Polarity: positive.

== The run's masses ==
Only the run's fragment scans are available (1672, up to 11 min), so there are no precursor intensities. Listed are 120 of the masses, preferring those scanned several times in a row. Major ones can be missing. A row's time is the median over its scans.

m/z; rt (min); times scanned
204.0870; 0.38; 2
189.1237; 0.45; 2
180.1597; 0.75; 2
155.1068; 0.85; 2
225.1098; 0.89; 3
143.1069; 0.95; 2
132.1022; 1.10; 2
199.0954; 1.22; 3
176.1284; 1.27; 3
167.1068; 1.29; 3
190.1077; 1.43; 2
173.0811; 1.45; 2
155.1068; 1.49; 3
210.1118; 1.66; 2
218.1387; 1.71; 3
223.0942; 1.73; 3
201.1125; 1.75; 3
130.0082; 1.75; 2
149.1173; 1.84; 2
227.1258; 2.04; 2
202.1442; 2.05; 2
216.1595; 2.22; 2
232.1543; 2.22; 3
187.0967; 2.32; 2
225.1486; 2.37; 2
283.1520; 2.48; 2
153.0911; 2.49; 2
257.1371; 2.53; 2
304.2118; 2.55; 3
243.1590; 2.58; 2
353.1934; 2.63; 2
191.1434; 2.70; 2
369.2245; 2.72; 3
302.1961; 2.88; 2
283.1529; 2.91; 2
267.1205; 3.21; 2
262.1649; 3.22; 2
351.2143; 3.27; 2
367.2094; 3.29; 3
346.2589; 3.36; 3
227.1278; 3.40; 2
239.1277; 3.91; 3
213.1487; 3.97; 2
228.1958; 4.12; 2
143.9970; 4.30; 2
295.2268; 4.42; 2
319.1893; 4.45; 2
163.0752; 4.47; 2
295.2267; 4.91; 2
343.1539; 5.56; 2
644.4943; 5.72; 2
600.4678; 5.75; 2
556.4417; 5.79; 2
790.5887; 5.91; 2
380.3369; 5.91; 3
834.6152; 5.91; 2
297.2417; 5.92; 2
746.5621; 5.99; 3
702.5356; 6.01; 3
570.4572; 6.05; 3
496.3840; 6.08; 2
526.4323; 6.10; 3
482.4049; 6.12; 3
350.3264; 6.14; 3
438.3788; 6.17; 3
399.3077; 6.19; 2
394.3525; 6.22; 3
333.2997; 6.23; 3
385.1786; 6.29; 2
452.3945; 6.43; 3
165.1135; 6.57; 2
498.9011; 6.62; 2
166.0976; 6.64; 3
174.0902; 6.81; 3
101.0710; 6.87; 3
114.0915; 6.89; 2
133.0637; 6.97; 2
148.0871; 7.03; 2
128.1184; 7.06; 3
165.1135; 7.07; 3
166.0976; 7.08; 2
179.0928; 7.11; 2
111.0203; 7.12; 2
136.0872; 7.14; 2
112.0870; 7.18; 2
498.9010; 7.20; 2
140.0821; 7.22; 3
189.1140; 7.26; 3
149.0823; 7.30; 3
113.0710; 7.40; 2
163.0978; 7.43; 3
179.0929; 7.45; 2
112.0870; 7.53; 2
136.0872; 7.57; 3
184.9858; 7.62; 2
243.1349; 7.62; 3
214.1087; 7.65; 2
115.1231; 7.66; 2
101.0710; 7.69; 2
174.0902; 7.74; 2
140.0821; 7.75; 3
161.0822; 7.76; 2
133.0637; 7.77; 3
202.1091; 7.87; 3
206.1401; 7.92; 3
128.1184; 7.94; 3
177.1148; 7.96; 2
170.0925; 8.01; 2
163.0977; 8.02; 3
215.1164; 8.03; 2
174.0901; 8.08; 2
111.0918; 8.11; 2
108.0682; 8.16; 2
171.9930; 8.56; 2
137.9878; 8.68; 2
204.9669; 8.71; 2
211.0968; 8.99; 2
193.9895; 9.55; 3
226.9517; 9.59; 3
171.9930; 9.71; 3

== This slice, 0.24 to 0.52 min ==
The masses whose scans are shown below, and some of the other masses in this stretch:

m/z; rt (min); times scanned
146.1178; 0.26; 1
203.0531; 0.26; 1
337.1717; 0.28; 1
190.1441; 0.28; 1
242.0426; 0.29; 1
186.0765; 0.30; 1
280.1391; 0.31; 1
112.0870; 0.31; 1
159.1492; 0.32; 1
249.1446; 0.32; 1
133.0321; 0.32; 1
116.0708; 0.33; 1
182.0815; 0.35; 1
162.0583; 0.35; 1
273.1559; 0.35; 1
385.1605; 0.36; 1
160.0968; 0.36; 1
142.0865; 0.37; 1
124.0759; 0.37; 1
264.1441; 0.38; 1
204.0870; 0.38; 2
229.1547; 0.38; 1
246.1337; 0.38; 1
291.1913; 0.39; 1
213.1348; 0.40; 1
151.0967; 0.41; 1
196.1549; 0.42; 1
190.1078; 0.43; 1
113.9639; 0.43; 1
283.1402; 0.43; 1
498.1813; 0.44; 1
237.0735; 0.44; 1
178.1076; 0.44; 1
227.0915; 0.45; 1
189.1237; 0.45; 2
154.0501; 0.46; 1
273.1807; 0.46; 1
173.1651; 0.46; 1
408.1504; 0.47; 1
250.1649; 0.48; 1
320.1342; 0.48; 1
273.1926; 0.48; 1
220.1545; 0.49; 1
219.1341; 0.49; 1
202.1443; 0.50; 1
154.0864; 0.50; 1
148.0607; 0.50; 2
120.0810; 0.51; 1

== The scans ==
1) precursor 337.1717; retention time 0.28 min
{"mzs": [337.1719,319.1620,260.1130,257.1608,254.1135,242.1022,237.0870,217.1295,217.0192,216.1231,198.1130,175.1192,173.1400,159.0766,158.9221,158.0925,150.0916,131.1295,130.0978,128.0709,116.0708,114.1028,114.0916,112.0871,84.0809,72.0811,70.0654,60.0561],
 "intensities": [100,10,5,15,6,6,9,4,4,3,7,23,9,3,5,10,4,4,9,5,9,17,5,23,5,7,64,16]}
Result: C12H25N4O7+; most likely C12H24N4O7 as [M+H]+. No structure assigned.
Ranked candidates for C12H24N4O7 [M+H]+: N2-Fructopyranosylarginine, N=C(N)NCCCC(NCC1(O)OCC(O)C(O)C1O)C(=O)O (0.22) | NC(N)=NCCCC(NCC(=O)C(O)C(O)C(O)CO)C(=O)O (0.09) | NC(N)=NCCCC(NC1C(O)OC(CO)C(O)C1O)C(=O)O (0.05) | other (0.64)
Assigned peaks: 70.0654: C4H8N+ | 72.0811: C4H10N+ | 84.0809: C5H10N+ | 112.0871: C5H10N3+ | 114.1028: C5H12N3+ | 116.0708: C5H10NO2+ | 128.0709: C6H10NO2+ | 130.0978: C5H12N3O+ | 131.1295: C5H15N4+ | 150.0916: C9H12NO+ | 158.0925: C6H12N3O2+ | 159.0766: C6H11N2O3+ | 173.1400: C7H17N4O+ | 175.1192: C6H15N4O2+ | 198.1130: C10H16NO3+ | 216.1231: C10H18NO4+ | 217.1295: C8H17N4O3+ | 237.0870: C11H13N2O4+ | 242.1022: C11H16NO5+ | 254.1135: C11H16N3O4+ | 257.1608: C11H21N4O3+ (loss of CH4O4) | 260.1130: C11H18NO6+ (loss of CH7N3O) | 319.1620: C12H23N4O6+ (loss of H2O) | 337.1719: C12H25N4O7+ precursor

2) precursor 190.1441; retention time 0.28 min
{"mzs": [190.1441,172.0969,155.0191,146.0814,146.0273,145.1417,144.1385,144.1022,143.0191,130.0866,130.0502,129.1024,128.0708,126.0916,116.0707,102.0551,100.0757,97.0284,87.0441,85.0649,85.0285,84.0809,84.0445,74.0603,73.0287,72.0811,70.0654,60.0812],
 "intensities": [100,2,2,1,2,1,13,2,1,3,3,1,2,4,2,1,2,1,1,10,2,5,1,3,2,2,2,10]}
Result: The ion is C9H20NO3+.
Ranked candidates for C9H19NO3 [M+H]+: C[N+](C)(C)C(CCCCO)C(=O)[O-] (in silico) (0.12) | other (0.88)
Assigned peaks: 60.0812: C3H10N+ | 70.0654: C4H8N+ | 72.0811: C4H10N+ | 73.0287: C3H5O2+ | 74.0603: C3H8NO+ | 84.0445: C4H6NO+ | 84.0809: C5H10N+ | 85.0285: C4H5O2+ | 85.0649: C5H9O+ | 87.0441: C4H7O2+ | 97.0284: C5H5O2+ | 100.0757: C5H10NO+ (loss of C4H10O2) | 102.0551: C4H8NO2+ (loss of C5H12O) | 116.0707: C5H10NO2+ (loss of C4H10O) | 126.0916: C7H12NO+ | 128.0708: C6H10NO2+ | 130.0866: C6H12NO2+ (loss of C3H8O) | 144.1022: C7H14NO2+ (loss of C2H6O) | 144.1385: C8H18NO+ (loss of CH2O2) | 146.0814: C6H12NO3+ (loss of C3H8) | 190.1441: C9H20NO3+ precursor

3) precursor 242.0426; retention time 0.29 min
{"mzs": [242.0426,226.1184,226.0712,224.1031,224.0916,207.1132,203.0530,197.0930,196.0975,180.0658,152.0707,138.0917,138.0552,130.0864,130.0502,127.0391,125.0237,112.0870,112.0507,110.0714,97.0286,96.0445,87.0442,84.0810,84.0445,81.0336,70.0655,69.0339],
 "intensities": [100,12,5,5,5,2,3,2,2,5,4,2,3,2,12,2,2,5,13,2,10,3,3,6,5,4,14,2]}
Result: C8H13KNO5+; most likely C8H13NO5 as [M+K]+. No structure assigned. Another ion of the same compound would help confirm this.
Assigned peaks: 69.0339: C4H5O+ | 70.0655: C4H8N+ | 81.0336: C5H5O+ | 84.0445: C4H6NO+ | 84.0810: C5H10N+ | 87.0442: C4H7O2+ | 96.0445: C5H6NO+ | 97.0286: C5H5O2+ | 125.0237: C6H5O3+ | 127.0391: C6H7O3+ | 130.0502: C5H8NO3+ | 130.0864: C6H12NO2+ | 138.0552: C7H8NO2+ | 152.0707: C8H10NO2+ | 242.0426: C8H13KNO5+ precursor

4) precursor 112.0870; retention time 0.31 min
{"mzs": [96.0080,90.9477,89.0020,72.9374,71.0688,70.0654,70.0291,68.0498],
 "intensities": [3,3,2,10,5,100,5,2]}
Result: [M+H]+ of C5H9N3, probably Histamine, NCCc1c[nH]cn1. A better scan would help confirm this.
Ranked candidates for C5H9N3 [M+H]+: Histamine, NCCc1c[nH]cn1 (0.75) | other (0.25)
Assigned peaks: 70.0654: C4H8N+ (loss of CH2N2)

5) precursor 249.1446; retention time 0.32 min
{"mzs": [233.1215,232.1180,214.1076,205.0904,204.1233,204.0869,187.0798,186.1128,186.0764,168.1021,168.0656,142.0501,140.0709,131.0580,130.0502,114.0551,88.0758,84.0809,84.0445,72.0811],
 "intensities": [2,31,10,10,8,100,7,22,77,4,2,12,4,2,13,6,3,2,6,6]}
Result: C10H21N2O5+; most likely C10H17NO5 as [M+NH4]+. No structure assigned.
Assigned peaks: 72.0811: C4H10N+ | 84.0445: C4H6NO+ | 114.0551: C5H8NO2+ | 130.0502: C5H8NO3+ | 186.0764: C8H12NO4+ | 186.1128: C9H16NO3+ (loss of CH5NO2) | 204.0869: C8H14NO5+ (loss of C2H7N) | 204.1233: C9H18NO4+ (loss of CH3NO) | 214.1076: C10H16NO4+ (loss of H2O + NH3) | 232.1180: C10H18NO5+ (loss of NH3)

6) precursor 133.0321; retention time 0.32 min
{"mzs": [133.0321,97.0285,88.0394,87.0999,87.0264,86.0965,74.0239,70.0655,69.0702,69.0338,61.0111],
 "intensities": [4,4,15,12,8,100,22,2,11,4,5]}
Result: Small ions: 69.0702 C5H9+. Formula: undetermined. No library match.

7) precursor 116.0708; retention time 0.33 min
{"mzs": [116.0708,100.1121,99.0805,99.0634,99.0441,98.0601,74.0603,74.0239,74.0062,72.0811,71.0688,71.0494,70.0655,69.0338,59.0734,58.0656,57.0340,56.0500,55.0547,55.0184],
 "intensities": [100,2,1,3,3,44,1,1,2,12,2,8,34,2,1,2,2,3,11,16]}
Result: The ion is C5H10NO2+.
Assigned peaks: 55.0184: C3H3O+ (loss of C2H7NO) | 55.0547: C4H7+ (loss of CH3NO2) | 56.0500: C3H6N+ (loss of C2H4O2) | 57.0340: C3H5O+ (loss of C2H5NO) | 58.0656: C3H8N+ (loss of C2H2O2) | 69.0338: C4H5O+ (loss of CH5NO) | 70.0655: C4H8N+ (loss of CH2O2) | 71.0494: C4H7O+ (loss of CH3NO) | 72.0811: C4H10N+ (loss of CO2) | 98.0601: C5H8NO+ (loss of H2O) | 99.0441: C5H7O2+ (loss of NH3) | 116.0708: C5H10NO2+ precursor

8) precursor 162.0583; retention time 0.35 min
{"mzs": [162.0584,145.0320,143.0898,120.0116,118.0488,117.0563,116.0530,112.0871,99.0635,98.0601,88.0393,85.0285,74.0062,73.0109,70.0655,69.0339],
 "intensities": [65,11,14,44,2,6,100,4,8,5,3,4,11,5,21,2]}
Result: Tentatively S-allyl-L-cysteine, C=CCSCC(N)C(=O)O (C6H11NO2S, [M+H]+). Class: Carboxylic acids and derivatives.
Ranked candidates for C6H11NO2S [M+H]+: S-allyl-L-cysteine, C=CCSCC(N)C(=O)O (0.57) | 6-methylthiomorpholine-3-carboxylic acid, CC1CNC(C(=O)O)CS1 (0.05) | 5-methylthiomorpholine-3-carboxylic acid, CC1CSCC(C(=O)O)N1 (0.03) | other (0.35)
Assigned peaks: 70.0655: C4H8N+ (loss of C2H4O2S) | 73.0109: C3H5S+ (loss of C3H7NO2) | 74.0062: C2H4NS+ (loss of C4H8O2) | 98.0601: C5H8NO+ (loss of CH4OS) | 116.0530: C5H10NS+ (loss of CH2O2) | 120.0116: C3H6NO2S+ (loss of C3H6) | 145.0320: C6H9O2S+ (loss of NH3) | 162.0584: C6H12NO2S+ precursor

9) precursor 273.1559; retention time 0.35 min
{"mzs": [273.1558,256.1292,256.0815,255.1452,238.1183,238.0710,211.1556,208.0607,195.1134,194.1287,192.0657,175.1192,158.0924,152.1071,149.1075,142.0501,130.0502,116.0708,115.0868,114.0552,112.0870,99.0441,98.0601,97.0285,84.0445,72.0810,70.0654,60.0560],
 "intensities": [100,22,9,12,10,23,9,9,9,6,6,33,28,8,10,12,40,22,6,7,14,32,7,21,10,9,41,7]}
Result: C11H21N4O4+; most likely C11H20N4O4 as [M+H]+. No structure assigned. Class: Carboxylic acids and derivatives.
Assigned peaks: 70.0654: C4H8N+ | 72.0810: C4H10N+ | 84.0445: C4H6NO+ | 97.0285: C5H5O2+ | 98.0601: C5H8NO+ | 99.0441: C5H7O2+ | 112.0870: C5H10N3+ | 114.0552: C5H8NO2+ | 115.0868: C5H11N2O+ | 116.0708: C5H10NO2+ | 130.0502: C5H8NO3+ | 142.0501: C6H8NO3+ | 149.1075: C9H13N2+ | 152.1071: C9H14NO+ | 158.0924: C6H12N3O2+ | 175.1192: C6H15N4O2+ (loss of C5H6O2) | 194.1287: C10H16N3O+ (loss of CH5NO3) | 195.1134: C10H15N2O2+ (loss of CH6N2O2) | 211.1556: C10H19N4O+ (loss of CH2O3) | 238.1183: C11H16N3O3+ (loss of H2O + NH3) | 255.1452: C11H19N4O3+ (loss of H2O) | 256.1292: C11H18N3O4+ (loss of NH3) | 273.1558: C11H21N4O4+ precursor

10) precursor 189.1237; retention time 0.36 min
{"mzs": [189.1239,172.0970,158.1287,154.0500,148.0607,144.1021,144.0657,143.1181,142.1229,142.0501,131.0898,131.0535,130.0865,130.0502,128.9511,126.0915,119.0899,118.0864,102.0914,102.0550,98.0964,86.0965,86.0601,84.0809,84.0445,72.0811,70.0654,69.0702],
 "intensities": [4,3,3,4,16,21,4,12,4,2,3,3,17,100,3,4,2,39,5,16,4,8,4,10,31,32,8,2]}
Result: C8H17N2O3+; most likely C8H16N2O3 as [M+H]+. No structure assigned.
Assigned peaks: 70.0654: C4H8N+ | 72.0811: C4H10N+ | 84.0445: C4H6NO+ | 84.0809: C5H10N+ | 86.0601: C4H8NO+ | 86.0965: C5H12N+ | 102.0550: C4H8NO2+ (loss of C4H9NO) | 102.0914: C5H12NO+ (loss of C3H5NO2) | 118.0864: C5H12NO2+ (loss of C3H5NO) | 130.0502: C5H8NO3+ (loss of C3H9N) | 130.0865: C6H12NO2+ (loss of C2H5NO) | 143.1181: C7H15N2O+ (loss of CH2O2) | 144.1021: C7H14NO2+ (loss of CH3NO) | 189.1239: C8H17N2O3+ precursor

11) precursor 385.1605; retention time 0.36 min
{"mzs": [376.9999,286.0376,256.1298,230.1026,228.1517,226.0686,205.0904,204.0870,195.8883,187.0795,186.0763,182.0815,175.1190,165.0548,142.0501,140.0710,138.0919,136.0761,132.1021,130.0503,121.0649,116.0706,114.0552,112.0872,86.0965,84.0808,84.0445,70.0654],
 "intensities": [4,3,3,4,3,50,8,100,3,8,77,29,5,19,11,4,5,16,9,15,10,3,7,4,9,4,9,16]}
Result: C17H25N2O8+; most likely C17H24N2O8 as [M+H]+. No structure assigned. Class: Carboxylic acids and derivatives.
Ranked candidates for C17H24N2O8 [M+H]+: O=C(CCC(NCC(O)CO)C(=O)O)NC(Cc1ccc(O)cc1)C(=O)O (in silico) (0.22) | other (0.78)
Assigned peaks: 70.0654: C4H8N+ | 84.0445: C4H6NO+ | 86.0965: C5H12N+ | 114.0552: C5H8NO2+ | 121.0649: C8H9O+ | 130.0503: C5H8NO3+ | 132.1021: C6H14NO2+ | 136.0761: C8H10NO+ | 138.0919: C8H12NO+ | 140.0710: C7H10NO2+ | 142.0501: C6H8NO3+ | 165.0548: C9H9O3+ | 182.0815: C9H12NO3+ | 186.0763: C8H12NO4+ | 204.0870: C8H14NO5+ | 230.1026: C10H16NO5+

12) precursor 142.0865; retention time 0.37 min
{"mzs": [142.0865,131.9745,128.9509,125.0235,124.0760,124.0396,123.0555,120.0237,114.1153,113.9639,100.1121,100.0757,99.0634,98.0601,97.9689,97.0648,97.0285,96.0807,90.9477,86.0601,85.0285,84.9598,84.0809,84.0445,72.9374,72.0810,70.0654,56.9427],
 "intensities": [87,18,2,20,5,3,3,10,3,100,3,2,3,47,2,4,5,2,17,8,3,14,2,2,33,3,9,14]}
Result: Ion formula probably C7H12NO2+. May be an in-source fragment. Much of the strong signal is not assigned to this ion.

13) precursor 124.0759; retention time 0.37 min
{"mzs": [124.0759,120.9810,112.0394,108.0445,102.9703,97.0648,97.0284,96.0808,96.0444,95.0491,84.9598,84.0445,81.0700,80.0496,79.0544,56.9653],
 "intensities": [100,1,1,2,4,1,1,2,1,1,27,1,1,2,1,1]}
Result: The ion is C7H10NO+. A better scan would help confirm this.

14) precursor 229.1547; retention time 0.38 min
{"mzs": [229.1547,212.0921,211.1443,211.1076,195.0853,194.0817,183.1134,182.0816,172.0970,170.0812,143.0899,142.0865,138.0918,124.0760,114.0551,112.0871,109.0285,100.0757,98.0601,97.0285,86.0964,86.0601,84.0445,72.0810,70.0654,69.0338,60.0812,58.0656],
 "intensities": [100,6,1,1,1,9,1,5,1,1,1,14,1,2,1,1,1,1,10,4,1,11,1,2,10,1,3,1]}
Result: [M]+ of C11H21N2O3, probably Tmap, CC(C(=O)N1CCCC1C(=O)[O-])[N+](C)(C)C.
Ranked candidates for C11H20N2O3 [M]+: Tmap, CC(C(=O)N1CCCC1C(=O)[O-])[N+](C)(C)C (0.77) | other (0.23)
Assigned peaks: 58.0656: C3H8N+ | 60.0812: C3H10N+ protonated trimethylamine | 69.0338: C4H5O+ | 70.0654: C4H8N+ pyrrolinium (proline/pyrrolidine immonium) | 72.0810: C4H10N+ | 84.0445: C4H6NO+ | 86.0601: C4H8NO+ | 86.0964: C5H12N+ | 97.0285: C5H5O2+ | 98.0601: C5H8NO+ | 100.0757: C5H10NO+ | 109.0285: C6H5O2+ | 114.0551: C5H8NO2+ | 124.0760: C7H10NO+ | 138.0918: C8H12NO+ (loss of C3H9NO2) | 142.0865: C7H12NO2+ (loss of C4H9NO) | 170.0812: C8H12NO3+ (loss of C3H9N) | 172.0970: C8H14NO3+ (loss of C3H7N) | 183.1134: C9H15N2O2+ (loss of C2H6O) | 211.1443: C11H19N2O2+ (loss of H2O) | 229.1547: C11H21N2O3+ precursor

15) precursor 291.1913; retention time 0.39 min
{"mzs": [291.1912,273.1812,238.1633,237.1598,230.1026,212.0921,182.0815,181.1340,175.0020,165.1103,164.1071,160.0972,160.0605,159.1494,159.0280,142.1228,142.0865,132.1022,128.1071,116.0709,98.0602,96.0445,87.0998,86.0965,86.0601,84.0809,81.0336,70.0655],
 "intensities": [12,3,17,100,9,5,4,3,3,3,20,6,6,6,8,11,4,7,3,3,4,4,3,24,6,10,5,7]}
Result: Ion formula probably C13H27N2O5+.
Ranked candidates for C13H26N2O5 [M+H]+: CCC(=O)NCCCCCNCC(=O)C(O)C(O)CO (in silico) (0.13) | other (0.87)
Assigned peaks: 70.0655: C4H8N+ | 81.0336: C5H5O+ | 84.0809: C5H10N+ | 86.0601: C4H8NO+ | 86.0965: C5H12N+ | 132.1022: C6H14NO2+ | 142.1228: C8H16NO+ | 159.0280: C6H7O5+ | 159.1494: C8H19N2O+ | 160.0605: C6H10NO4+ | 160.0972: C7H14NO3+ | 164.1071: C10H14NO+ | 237.1598: C13H21N2O2+ (loss of 3 H2O) | 291.1912: C13H27N2O5+ precursor

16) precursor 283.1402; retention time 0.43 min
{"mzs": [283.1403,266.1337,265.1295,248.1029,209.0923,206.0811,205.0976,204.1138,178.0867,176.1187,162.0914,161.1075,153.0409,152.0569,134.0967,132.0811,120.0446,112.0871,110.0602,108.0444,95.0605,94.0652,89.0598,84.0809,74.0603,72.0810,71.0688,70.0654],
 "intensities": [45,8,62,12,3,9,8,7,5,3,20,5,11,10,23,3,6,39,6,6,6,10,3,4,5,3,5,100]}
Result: C12H19N4O4+; most likely C12H18N4O4 as [M+H]+. No structure assigned.
Ranked candidates for C12H18N4O4 [M+H]+: N=C(N)NCCCC(C(=O)O)n1c(C=O)ccc1CO (in silico) (0.13) | NC(N)=NCCCC(N=Cc1ccc(CO)o1)C(=O)O (0.09) | other (0.78)
Assigned peaks: 70.0654: C4H8N+ | 74.0603: C3H8NO+ | 94.0652: C6H8N+ | 95.0605: C5H7N2+ | 108.0444: C6H6NO+ | 110.0602: C6H8NO+ | 112.0871: C5H10N3+ | 120.0446: C7H6NO+ | 134.0967: C9H12N+ | 153.0409: C5H5N4O2+ | 161.1075: C10H13N2+ | 162.0914: C10H12NO+ | 178.0867: C10H12NO2+ | 204.1138: C11H14N3O+ (loss of CH5NO3) | 205.0976: C11H13N2O2+ (loss of CH6N2O2) | 206.0811: C11H12NO3+ (loss of CH7N3O) | 248.1029: C12H14N3O3+ (loss of H2O + NH3) | 265.1295: C12H17N4O3+ (loss of H2O) | 283.1403: C12H19N4O4+ precursor

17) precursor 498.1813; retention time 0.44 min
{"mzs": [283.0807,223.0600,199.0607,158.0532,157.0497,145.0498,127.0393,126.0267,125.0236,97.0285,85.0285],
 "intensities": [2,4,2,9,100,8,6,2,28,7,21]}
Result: C19H32NO14+; most likely C19H28O14 as [M+NH4]+. No structure assigned.
Ranked candidates for C19H28O14 [M+NH4]+: COc1cc(OC2OC(COC3OC(CO)C(O)C(O)C3O)C(O)C(O)C2O)cc(O)c1O (in silico) (0.09) | COc1c(O)cc(OC2OC(COC3OC(CO)C(O)C(O)C3O)C(O)C(O)C2O)cc1O (in silico) (0.04) | other (0.87)
Assigned peaks: 85.0285: C4H5O2+ | 97.0285: C5H5O2+ | 125.0236: C6H5O3+ | 127.0393: C6H7O3+ | 145.0498: C6H9O4+ | 157.0497: C7H9O4+

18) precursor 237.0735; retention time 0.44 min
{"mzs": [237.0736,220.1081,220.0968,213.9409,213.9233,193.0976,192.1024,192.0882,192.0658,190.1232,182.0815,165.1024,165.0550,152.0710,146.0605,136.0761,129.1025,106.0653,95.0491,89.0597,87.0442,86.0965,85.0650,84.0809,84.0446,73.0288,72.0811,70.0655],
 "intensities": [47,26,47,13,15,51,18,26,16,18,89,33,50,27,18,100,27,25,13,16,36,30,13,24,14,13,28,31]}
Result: Small ions: 129.1025 C6H13N2O+, 106.0653 C7H8N+, 95.0491 C6H7O+, 89.0597 C4H9O2+, 87.0442 C4H7O2+, 86.0965 C5H12N+, 85.0650 C5H9O+, 84.0809 C5H10N+, 84.0446 C4H6NO+, 73.0288 C3H5O2+, 72.0811 C4H10N+, 70.0655 C4H8N+. Formula: undetermined. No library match.

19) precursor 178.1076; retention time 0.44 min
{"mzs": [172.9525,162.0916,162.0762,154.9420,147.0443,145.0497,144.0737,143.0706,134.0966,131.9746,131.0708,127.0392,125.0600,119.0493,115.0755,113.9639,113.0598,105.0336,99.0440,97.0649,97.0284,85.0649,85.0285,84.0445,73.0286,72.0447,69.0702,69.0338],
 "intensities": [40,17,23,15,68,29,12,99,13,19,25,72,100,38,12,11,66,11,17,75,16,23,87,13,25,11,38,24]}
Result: Precursor loses H2O + NH3 to 143.0706. Small ions: 131.0708 C6H11O3+, 115.0755 C6H11O2+, 85.0649 C5H9O+, 73.0286 C3H5O2+, 72.0447 C3H6NO+, 69.0702 C5H9+. Candidate ion formulas, none certain: C7H16NO4+ 0.48. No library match.

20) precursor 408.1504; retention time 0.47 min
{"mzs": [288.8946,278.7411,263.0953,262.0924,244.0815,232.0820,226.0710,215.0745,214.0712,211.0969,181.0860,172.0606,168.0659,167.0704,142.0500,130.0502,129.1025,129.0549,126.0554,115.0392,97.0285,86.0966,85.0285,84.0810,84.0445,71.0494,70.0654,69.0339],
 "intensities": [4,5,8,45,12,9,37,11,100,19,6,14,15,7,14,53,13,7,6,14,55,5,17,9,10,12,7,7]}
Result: Ion formula probably C16H26NO11+.
Assigned peaks: 69.0339: C4H5O+ | 70.0654: C4H8N+ | 71.0494: C4H7O+ | 84.0445: C4H6NO+ | 84.0810: C5H10N+ | 85.0285: C4H5O2+ | 86.0966: C5H12N+ | 97.0285: C5H5O2+ | 115.0392: C5H7O3+ | 126.0554: C6H8NO2+ | 129.0549: C6H9O3+ | 130.0502: C5H8NO3+ | 142.0500: C6H8NO3+ | 167.0704: C9H11O3+ | 168.0659: C8H10NO3+ | 172.0606: C7H10NO4+ | 181.0860: C10H13O3+ | 211.0969: C11H15O4+ | 214.0712: C9H12NO5+ | 226.0710: C10H12NO5+ | 232.0820: C9H14NO6+ | 244.0815: C10H14NO6+ | 262.0924: C10H16NO7+

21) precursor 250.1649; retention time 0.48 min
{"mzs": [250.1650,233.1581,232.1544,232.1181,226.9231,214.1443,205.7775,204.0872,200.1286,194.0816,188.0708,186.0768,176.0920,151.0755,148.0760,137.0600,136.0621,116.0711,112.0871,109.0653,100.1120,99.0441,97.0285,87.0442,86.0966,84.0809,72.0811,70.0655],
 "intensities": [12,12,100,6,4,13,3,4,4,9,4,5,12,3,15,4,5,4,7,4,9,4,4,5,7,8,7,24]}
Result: C11H24NO5+; most likely C11H23NO5 as [M+H]+. No structure assigned.
Ranked candidates for C11H23NO5 [M+H]+: 3-[butyl(methyl)amino]-6-(hydroxymethyl)oxane-2,4,5-triol, CCCCN(C)C1C(O)OC(CO)C(O)C1O (0.24) | 3,4,5,6-tetrahydroxy-2-(pentylamino)hexanal, CCCCCNC(C=O)C(O)C(O)C(O)CO (0.11) | CCC(C)N(C)C1C(O)OC(CO)C(O)C1O (0.04) | other (0.61)
Assigned peaks: 70.0655: C4H8N+ | 72.0811: C4H10N+ | 84.0809: C5H10N+ | 86.0966: C5H12N+ | 87.0442: C4H7O2+ | 97.0285: C5H5O2+ | 100.1120: C6H14N+ | 148.0760: C9H10NO+ | 176.0920: C7H14NO4+ (loss of C4H10O) | 200.1286: C10H18NO3+ | 214.1443: C11H20NO3+ (loss of 2 H2O) | 232.1544: C11H22NO4+ (loss of H2O) | 250.1650: C11H24NO5+ precursor

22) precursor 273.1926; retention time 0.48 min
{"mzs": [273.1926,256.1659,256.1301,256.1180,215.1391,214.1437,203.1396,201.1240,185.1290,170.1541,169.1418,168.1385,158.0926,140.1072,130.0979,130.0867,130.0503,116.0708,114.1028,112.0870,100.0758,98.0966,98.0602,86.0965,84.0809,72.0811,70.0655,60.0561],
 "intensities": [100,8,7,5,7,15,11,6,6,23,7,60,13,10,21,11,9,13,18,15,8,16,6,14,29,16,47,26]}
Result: C12H25N4O3+; most likely C12H24N4O3 as [M+H]+. No structure assigned. Class: Carboxylic acids and derivatives.
Assigned peaks: 70.0655: C4H8N+ | 72.0811: C4H10N+ | 84.0809: C5H10N+ | 86.0965: C5H12N+ | 98.0602: C5H8NO+ | 98.0966: C6H12N+ | 100.0758: C5H10NO+ | 112.0870: C5H10N3+ | 114.1028: C5H12N3+ | 116.0708: C5H10NO2+ | 130.0503: C5H8NO3+ | 130.0867: C6H12NO2+ | 130.0979: C5H12N3O+ | 140.1072: C8H14NO+ | 158.0926: C6H12N3O2+ | 168.1385: C10H18NO+ | 170.1541: C10H20NO+ | 185.1290: C9H17N2O2+ (loss of C3H8N2O) | 201.1240: C9H17N2O3+ (loss of C3H8N2) | 203.1396: C9H19N2O3+ (loss of C3H6N2) | 214.1437: C11H20NO3+ (loss of CH5N3) | 215.1391: C10H19N2O3+ (loss of C2H6N2) | 256.1659: C12H22N3O3+ (loss of NH3) | 273.1926: C12H25N4O3+ precursor

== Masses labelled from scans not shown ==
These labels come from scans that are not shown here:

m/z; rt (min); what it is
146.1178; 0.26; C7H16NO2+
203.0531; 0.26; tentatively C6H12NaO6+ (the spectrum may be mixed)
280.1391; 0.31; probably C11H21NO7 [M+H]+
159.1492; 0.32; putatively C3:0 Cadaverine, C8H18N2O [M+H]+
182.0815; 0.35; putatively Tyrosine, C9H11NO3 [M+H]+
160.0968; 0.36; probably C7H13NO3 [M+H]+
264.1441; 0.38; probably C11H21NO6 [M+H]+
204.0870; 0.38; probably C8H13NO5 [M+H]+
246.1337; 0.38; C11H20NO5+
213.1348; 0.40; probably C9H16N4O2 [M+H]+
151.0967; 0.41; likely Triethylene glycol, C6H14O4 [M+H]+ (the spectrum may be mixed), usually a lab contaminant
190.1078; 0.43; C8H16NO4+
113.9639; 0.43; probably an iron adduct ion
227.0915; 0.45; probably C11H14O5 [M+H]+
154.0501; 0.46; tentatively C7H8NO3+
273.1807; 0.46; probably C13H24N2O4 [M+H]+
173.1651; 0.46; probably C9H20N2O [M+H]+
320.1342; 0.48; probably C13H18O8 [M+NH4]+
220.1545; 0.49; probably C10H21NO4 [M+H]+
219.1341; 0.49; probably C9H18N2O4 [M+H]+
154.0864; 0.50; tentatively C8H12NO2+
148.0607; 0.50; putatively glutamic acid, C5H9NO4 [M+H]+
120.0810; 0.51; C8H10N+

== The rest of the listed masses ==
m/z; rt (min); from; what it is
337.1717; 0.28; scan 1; probably C12H24N4O7 [M+H]+
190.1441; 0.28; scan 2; C9H20NO3+
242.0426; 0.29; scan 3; probably C8H13NO5 [M+K]+
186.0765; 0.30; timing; probably [M+H-H2O]+ of the molecule that gives 204.0870 (C8H13NO5)
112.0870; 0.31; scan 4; likely Histamine, C5H9N3 [M+H]+
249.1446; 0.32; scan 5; probably C10H17NO5 [M+NH4]+
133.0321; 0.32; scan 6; unlabelled
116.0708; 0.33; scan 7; C5H10NO2+
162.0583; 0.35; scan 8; tentatively S-allyl-L-cysteine, C6H11NO2S [M+H]+
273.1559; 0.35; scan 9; probably C11H20N4O4 [M+H]+
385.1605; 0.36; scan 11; probably C17H24N2O8 [M+H]+
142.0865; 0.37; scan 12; tentatively C7H12NO2+ (the spectrum may be mixed)
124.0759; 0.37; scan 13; probably C7H10NO+
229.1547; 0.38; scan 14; likely Tmap, C11H21N2O3 [M]+
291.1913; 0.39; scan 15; tentatively C13H27N2O5+
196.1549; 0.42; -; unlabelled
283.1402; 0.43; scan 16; probably C12H18N4O4 [M+H]+
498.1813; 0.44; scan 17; probably C19H28O14 [M+NH4]+
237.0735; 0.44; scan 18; unlabelled
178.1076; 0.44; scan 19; unlabelled
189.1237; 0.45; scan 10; probably C8H16N2O3 [M+H]+
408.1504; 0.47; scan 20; tentatively C16H26NO11+
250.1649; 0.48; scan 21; probably C11H23NO5 [M+H]+
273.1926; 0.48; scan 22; probably C12H24N4O3 [M+H]+
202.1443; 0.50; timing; probably [M+H-H2O]+ of the molecule that gives 220.1545 (C10H21NO4)

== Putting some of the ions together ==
- At 0.38 min, 2 masses probably come from one molecule, C8H13NO5: 204.0870 [M+H]+ and 186.0765 [M+H-H2O]+.
- At 0.49 min, 2 masses probably come from one molecule, C10H21NO4: 220.1545 [M+H]+ and 202.1443 [M+H-H2O]+.